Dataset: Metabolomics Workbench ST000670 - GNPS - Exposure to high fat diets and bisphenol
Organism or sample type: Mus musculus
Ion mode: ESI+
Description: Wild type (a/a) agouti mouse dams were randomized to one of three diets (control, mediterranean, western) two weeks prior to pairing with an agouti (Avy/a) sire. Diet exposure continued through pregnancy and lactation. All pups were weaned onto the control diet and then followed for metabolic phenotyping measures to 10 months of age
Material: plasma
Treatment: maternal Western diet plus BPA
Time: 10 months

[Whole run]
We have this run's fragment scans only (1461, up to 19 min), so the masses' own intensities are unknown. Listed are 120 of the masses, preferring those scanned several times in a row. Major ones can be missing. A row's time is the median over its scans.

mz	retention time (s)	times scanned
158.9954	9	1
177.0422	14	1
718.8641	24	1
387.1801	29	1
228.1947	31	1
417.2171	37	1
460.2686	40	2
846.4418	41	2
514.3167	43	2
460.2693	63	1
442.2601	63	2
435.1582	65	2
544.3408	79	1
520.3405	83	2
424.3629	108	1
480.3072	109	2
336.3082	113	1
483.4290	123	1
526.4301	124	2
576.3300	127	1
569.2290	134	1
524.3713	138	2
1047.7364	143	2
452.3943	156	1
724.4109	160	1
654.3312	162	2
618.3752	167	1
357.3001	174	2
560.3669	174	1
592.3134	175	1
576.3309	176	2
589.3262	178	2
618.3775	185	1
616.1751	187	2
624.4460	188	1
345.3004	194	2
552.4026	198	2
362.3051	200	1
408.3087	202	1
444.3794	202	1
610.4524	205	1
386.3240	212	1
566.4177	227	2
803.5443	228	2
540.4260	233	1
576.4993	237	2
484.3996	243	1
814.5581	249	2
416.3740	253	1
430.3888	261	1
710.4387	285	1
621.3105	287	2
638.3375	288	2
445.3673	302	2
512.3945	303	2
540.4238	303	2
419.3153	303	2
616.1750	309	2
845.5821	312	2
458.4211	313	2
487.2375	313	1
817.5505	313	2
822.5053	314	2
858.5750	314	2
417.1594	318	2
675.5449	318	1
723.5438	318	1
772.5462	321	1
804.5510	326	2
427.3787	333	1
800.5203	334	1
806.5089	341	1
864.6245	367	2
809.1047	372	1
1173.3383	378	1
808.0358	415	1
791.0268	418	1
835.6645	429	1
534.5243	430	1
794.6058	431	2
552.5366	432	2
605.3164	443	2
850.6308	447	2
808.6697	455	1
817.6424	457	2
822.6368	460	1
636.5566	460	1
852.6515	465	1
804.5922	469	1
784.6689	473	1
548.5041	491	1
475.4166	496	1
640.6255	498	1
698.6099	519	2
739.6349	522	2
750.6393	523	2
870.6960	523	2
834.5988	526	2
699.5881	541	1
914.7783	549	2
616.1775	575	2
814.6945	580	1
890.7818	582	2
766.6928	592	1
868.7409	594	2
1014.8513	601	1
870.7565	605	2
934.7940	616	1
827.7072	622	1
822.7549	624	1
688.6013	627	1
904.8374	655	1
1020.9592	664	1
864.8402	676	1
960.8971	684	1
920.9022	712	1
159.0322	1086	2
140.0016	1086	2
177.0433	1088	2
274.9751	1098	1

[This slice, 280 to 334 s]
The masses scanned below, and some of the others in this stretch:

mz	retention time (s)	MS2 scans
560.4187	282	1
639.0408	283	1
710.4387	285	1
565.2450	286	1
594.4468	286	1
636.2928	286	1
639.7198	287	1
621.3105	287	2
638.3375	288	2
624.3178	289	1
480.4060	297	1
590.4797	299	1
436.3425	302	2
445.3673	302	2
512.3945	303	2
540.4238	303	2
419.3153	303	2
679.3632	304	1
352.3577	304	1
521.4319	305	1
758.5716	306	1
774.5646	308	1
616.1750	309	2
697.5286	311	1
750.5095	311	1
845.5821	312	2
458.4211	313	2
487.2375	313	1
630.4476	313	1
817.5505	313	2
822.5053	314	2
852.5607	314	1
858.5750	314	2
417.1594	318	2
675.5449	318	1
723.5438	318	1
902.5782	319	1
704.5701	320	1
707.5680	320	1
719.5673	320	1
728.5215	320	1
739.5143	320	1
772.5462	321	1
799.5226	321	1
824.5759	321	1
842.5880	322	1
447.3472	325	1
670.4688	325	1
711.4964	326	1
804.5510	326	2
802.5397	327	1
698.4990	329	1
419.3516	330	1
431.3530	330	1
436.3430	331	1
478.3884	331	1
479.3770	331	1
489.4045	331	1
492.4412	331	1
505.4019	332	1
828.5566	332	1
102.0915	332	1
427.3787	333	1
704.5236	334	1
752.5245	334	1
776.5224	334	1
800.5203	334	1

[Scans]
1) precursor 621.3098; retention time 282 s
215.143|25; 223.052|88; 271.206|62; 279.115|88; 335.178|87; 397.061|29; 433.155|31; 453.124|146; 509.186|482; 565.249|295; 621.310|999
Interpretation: Likely formula C33H50O7P2 ([M+H]+, ion C33H51O7P2+). Likely class: Benzene and substituted derivatives.
Peak assignments: 215.143 C15H19O+; 223.052 C11H12O3P+; 271.206 C19H27O+; 397.061 C17H19O7P2+; 433.155 C19H31O7P2+; 453.124 C21H27O7P2+; 509.186 C25H35O7P2+; 565.249 C29H43O7P2+ loss of C4H8; 621.310 C33H51O7P2+ (precursor)

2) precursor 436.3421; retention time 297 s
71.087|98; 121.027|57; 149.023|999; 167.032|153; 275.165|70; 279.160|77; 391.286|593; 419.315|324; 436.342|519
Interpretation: Likely formula C26H42O4 ([M+NH4]+, ion C26H46NO4+). Likely class: Benzene and substituted derivatives.
Peak assignments: 71.087 C5H11+; 149.023 C8H5O3+; 279.160 C16H23O4+; 391.286 C24H39O4+ loss of C2H7N; 419.315 C26H43O4+ loss of NH3; 436.342 C26H46NO4+ (precursor)

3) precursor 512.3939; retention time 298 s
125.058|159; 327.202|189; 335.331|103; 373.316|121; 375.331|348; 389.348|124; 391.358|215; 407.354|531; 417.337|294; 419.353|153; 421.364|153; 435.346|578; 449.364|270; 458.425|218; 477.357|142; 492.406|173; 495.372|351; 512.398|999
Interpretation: Composition C29H54NO6+; not identified further.
Peak assignments: 335.331 C23H43O+; 391.358 C26H47O2+; 407.354 C26H47O3+; 417.337 C27H45O3+; 419.353 C27H47O3+ loss of C2H7NO3; 435.346 C27H47O4+ loss of C2H7NO2; 449.364 C28H49O4+ loss of CH5NO2; 477.357 C29H49O5+ loss of H2O + NH3; 495.372 C29H51O6+ loss of NH3; 512.398 C29H54NO6+ (precursor)

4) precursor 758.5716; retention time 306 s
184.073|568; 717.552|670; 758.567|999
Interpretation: Fragments are those of a phosphatidylcholine. Mass fits PC 34:2, C42H80NO8P, as [M+H]+.
Peak assignments: 184.073 C5H15NO4P+; 758.567 C42H81NO8P+ (precursor)

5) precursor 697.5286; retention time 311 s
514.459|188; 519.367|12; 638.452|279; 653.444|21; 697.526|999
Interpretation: [M+Na]+ of SM 32:1;O2, C37H75N2O6P.
Peak assignments: 638.452 C34H66NNaO6P+ loss of C3H9N; 697.526 C37H75N2NaO6P+ (precursor)

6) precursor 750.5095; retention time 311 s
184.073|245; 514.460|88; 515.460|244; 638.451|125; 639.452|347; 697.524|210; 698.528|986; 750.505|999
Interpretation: Tentative composition C42H73NO8P+.

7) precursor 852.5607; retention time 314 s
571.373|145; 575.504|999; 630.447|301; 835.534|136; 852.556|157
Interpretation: [M+NH4]+ of PI 34:2, C43H79O13P (rule-based lipid annotation).
Peak assignments: 575.504 C37H67O4+; 835.534 C43H80O13P+ loss of NH3; 852.556 C43H83NO13P+ (precursor)

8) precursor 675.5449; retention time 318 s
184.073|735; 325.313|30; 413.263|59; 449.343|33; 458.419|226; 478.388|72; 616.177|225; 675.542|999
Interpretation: Lipid: SM 32:1;O2 (C37H75N2O6P, [M+H]+).
Peak assignments: 184.073 C5H15NO4P+; 675.542 C37H76N2O6P+ (precursor)

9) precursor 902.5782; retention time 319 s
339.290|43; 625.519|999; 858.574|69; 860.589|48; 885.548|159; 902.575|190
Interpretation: Fragments are those of a phosphatidylinositol. Mass fits PI 38:5, C47H81O13P, as [M+NH4]+. Sum composition; the individual chains are not resolved.
Peak assignments: 339.290 C21H39O3+; 885.548 C47H82O13P+ loss of NH3; 902.575 C47H85NO13P+ (precursor)

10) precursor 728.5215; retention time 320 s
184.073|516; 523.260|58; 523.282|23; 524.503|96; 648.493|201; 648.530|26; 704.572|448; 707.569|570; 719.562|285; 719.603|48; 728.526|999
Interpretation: PC 32:3, C40H74NO8P, [M+H]+; phosphatidylcholine by its class-specific fragments.
Peak assignments: 184.073 C5H15NO4P+; 524.503 C33H66NO3+; 648.493 C35H71NO7P+ loss of C5H4O; 728.526 C40H75NO8P+ (precursor)

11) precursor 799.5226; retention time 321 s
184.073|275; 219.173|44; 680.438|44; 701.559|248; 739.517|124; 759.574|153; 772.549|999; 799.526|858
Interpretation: Tentative composition C42H76N2O10P+. Some main peaks are unassigned, so the spectrum may be mixed.

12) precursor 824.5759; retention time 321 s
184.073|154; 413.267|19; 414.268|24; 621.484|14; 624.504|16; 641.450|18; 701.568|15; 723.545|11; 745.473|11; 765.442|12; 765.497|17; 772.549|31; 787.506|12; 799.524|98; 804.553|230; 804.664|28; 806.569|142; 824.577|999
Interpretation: Tentative composition C46H83NO9P+. A better scan would help confirm this.

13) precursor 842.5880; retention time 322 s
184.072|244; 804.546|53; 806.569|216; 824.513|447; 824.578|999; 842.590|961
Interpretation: Precursor loses H2O to 824.578, 2 H2O to 806.569. No formula scored well. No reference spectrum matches.

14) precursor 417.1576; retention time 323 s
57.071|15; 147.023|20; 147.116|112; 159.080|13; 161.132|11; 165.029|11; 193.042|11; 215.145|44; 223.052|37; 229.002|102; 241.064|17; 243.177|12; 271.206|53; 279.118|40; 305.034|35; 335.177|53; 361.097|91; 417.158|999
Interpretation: [M+H]+ of C19H30O6P2, probably CC(C)(C)c1ccc(OP2OCC3(COP(O)OC3)CO2)c(C(C)(C)C)c1. Likely class: Benzene and substituted derivatives.
Peak assignments: 147.116 C11H15+; 159.080 C11H11O+; 161.132 C12H17+; 223.052 C11H12O3P+; 229.002 C5H11O6P2+; 305.034 C11H15O6P2+; 335.177 C19H28O3P+ loss of H3O3P; 361.097 C15H23O6P2+ loss of C4H8; 417.158 C19H31O6P2+ (precursor)
Ranked candidates for C19H30O6P2 [M+H]+: CC(C)(C)c1ccc(OP2OCC3(COP(O)OC3)CO2)c(C(C)(C)C)c1, p=79%; not listed, p=21%

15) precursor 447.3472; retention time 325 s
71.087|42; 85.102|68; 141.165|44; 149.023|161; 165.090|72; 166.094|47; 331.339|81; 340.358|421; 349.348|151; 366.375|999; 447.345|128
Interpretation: Composition C28H47O4+; not identified further. A better scan would help confirm this. Some main peaks are unassigned, so the spectrum may be mixed.

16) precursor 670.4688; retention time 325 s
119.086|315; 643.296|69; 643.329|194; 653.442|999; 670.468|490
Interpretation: Likely formula C40H60O7 ([M+NH4]+, ion C40H64NO7+).
Peak assignments: 119.086 C9H11+; 653.442 C40H61O7+ loss of NH3; 670.468 C40H64NO7+ (precursor)

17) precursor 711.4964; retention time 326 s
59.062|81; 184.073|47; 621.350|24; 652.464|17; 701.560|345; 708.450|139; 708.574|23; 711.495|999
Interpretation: Tentative composition C42H67N2O7+. Another ion of the same compound would help confirm this.

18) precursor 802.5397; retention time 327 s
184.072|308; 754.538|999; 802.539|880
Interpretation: Tentative composition C46H77NO8P+.

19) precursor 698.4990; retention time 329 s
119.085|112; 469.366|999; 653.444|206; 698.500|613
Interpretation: Low-mass fragments fit 119.085 C9H11+. Formula candidates: C42H68NO7+ 0.33. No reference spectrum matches.

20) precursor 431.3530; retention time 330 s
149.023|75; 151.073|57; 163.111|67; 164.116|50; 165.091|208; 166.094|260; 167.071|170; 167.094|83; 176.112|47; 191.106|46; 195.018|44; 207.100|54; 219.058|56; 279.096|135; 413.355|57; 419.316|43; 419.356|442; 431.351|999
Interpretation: Tentative composition C28H47O3+.

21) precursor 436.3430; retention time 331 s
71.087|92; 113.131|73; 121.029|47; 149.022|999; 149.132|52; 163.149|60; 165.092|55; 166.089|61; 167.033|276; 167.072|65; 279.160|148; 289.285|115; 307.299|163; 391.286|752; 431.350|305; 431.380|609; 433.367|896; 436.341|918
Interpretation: Tentative composition C26H46NO4+.

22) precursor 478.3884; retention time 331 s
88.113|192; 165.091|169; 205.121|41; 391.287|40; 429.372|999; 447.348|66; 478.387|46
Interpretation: Tentative composition C29H52NO4+. A better scan would help confirm this.

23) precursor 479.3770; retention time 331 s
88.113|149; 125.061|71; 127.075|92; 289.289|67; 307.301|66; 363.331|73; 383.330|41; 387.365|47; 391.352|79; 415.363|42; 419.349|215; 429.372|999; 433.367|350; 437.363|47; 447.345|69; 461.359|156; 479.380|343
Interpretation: Tentative composition C29H51O5+. A better scan would help confirm this.

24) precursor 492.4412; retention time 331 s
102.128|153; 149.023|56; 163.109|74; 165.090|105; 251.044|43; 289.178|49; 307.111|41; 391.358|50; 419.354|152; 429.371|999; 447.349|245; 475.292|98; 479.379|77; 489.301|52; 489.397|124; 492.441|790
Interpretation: Formula candidates: C31H58NO3+ 0.58. Under C31H58NO3+: peaks explained: 429.371 C29H49O2+, 419.354 C27H47O3+, 391.358 C26H47O2+, 165.090 C10H13O2+, 102.128 C6H16N+. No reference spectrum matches.

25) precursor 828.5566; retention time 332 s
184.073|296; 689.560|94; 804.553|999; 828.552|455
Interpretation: Tentative composition C48H79NO8P+. A better scan would help confirm this.

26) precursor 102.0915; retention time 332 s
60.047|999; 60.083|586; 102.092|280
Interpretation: Tentative composition C5H12NO+.

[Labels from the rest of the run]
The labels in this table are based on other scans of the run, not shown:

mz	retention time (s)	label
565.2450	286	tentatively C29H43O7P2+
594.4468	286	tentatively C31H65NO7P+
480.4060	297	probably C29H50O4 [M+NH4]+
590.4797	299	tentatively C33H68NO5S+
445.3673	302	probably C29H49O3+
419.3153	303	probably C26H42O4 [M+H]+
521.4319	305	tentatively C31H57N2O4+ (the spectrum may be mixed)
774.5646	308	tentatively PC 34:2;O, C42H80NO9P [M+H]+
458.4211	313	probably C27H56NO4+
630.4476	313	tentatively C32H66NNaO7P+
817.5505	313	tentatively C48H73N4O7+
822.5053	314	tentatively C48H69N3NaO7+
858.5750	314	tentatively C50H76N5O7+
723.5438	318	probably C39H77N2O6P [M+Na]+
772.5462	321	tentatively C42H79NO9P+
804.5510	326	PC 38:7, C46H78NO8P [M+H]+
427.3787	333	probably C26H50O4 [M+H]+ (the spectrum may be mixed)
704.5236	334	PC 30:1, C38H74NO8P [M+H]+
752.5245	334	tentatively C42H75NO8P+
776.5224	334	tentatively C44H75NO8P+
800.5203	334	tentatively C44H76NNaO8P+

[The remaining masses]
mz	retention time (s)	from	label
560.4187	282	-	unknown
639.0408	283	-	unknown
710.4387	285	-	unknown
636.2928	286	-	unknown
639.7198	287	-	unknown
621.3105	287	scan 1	probably C33H50O7P2 [M+H]+
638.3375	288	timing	probably [M+NH4]+ of the molecule that gives 621.3105 (C33H50O7P2)
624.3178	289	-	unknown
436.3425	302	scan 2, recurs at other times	probably C26H42O4 [M+NH4]+ (perhaps background, or a peak's tail)
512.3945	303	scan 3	C29H54NO6+
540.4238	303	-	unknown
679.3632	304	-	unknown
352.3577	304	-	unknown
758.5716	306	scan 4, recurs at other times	PC 34:2, C42H80NO8P [M+H]+ (perhaps background, or a peak's tail)
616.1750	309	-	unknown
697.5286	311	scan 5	SM 32:1;O2, C37H75N2O6P [M+Na]+
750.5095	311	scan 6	tentatively C42H73NO8P+
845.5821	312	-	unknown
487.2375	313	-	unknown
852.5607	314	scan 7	PI 34:2, C43H79O13P [M+NH4]+
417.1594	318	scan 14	likely CC(C)(C)c1ccc(OP2OCC3(COP(O)OC3)CO2)c(C(C)(C)C)c1, C19H30O6P2 [M+H]+, usually a lab contaminant
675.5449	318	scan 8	SM 32:1;O2, C37H75N2O6P [M+H]+
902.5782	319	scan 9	PI 38:5, C47H81O13P [M+NH4]+
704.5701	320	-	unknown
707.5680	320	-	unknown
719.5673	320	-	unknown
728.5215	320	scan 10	PC 32:3, C40H74NO8P [M+H]+
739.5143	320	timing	probably [M+K]+ of the molecule that gives 723.5438 (C39H77N2O6P)
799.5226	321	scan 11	tentatively C42H76N2O10P+ (the spectrum may be mixed)
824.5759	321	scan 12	tentatively C46H83NO9P+
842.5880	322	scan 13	unknown
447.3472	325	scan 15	probably C28H47O4+ (the spectrum may be mixed)
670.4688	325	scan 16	probably C40H60O7 [M+NH4]+
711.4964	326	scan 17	tentatively C42H67N2O7+
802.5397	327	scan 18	tentatively C46H77NO8P+
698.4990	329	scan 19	unknown
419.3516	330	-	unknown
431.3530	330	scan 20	tentatively C28H47O3+
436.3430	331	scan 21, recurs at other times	tentatively C26H46NO4+ (perhaps background, or a peak's tail)
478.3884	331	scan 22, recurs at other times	tentatively C29H52NO4+ (perhaps background, or a peak's tail)
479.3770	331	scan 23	tentatively C29H51O5+
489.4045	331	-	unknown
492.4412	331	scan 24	unknown
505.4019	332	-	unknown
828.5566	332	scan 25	tentatively C48H79NO8P+
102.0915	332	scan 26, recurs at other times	tentatively C5H12NO+ (perhaps background, or a peak's tail)

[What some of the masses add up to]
- At 287 s, 2 masses probably come from one molecule, C33H50O7P2: 621.3105 [M+H]+ and 638.3375 [M+NH4]+.
- At 318 s, 2 masses probably come from one molecule, C39H77N2O6P: 723.5438 [M+Na]+ and 739.5143 [M+K]+.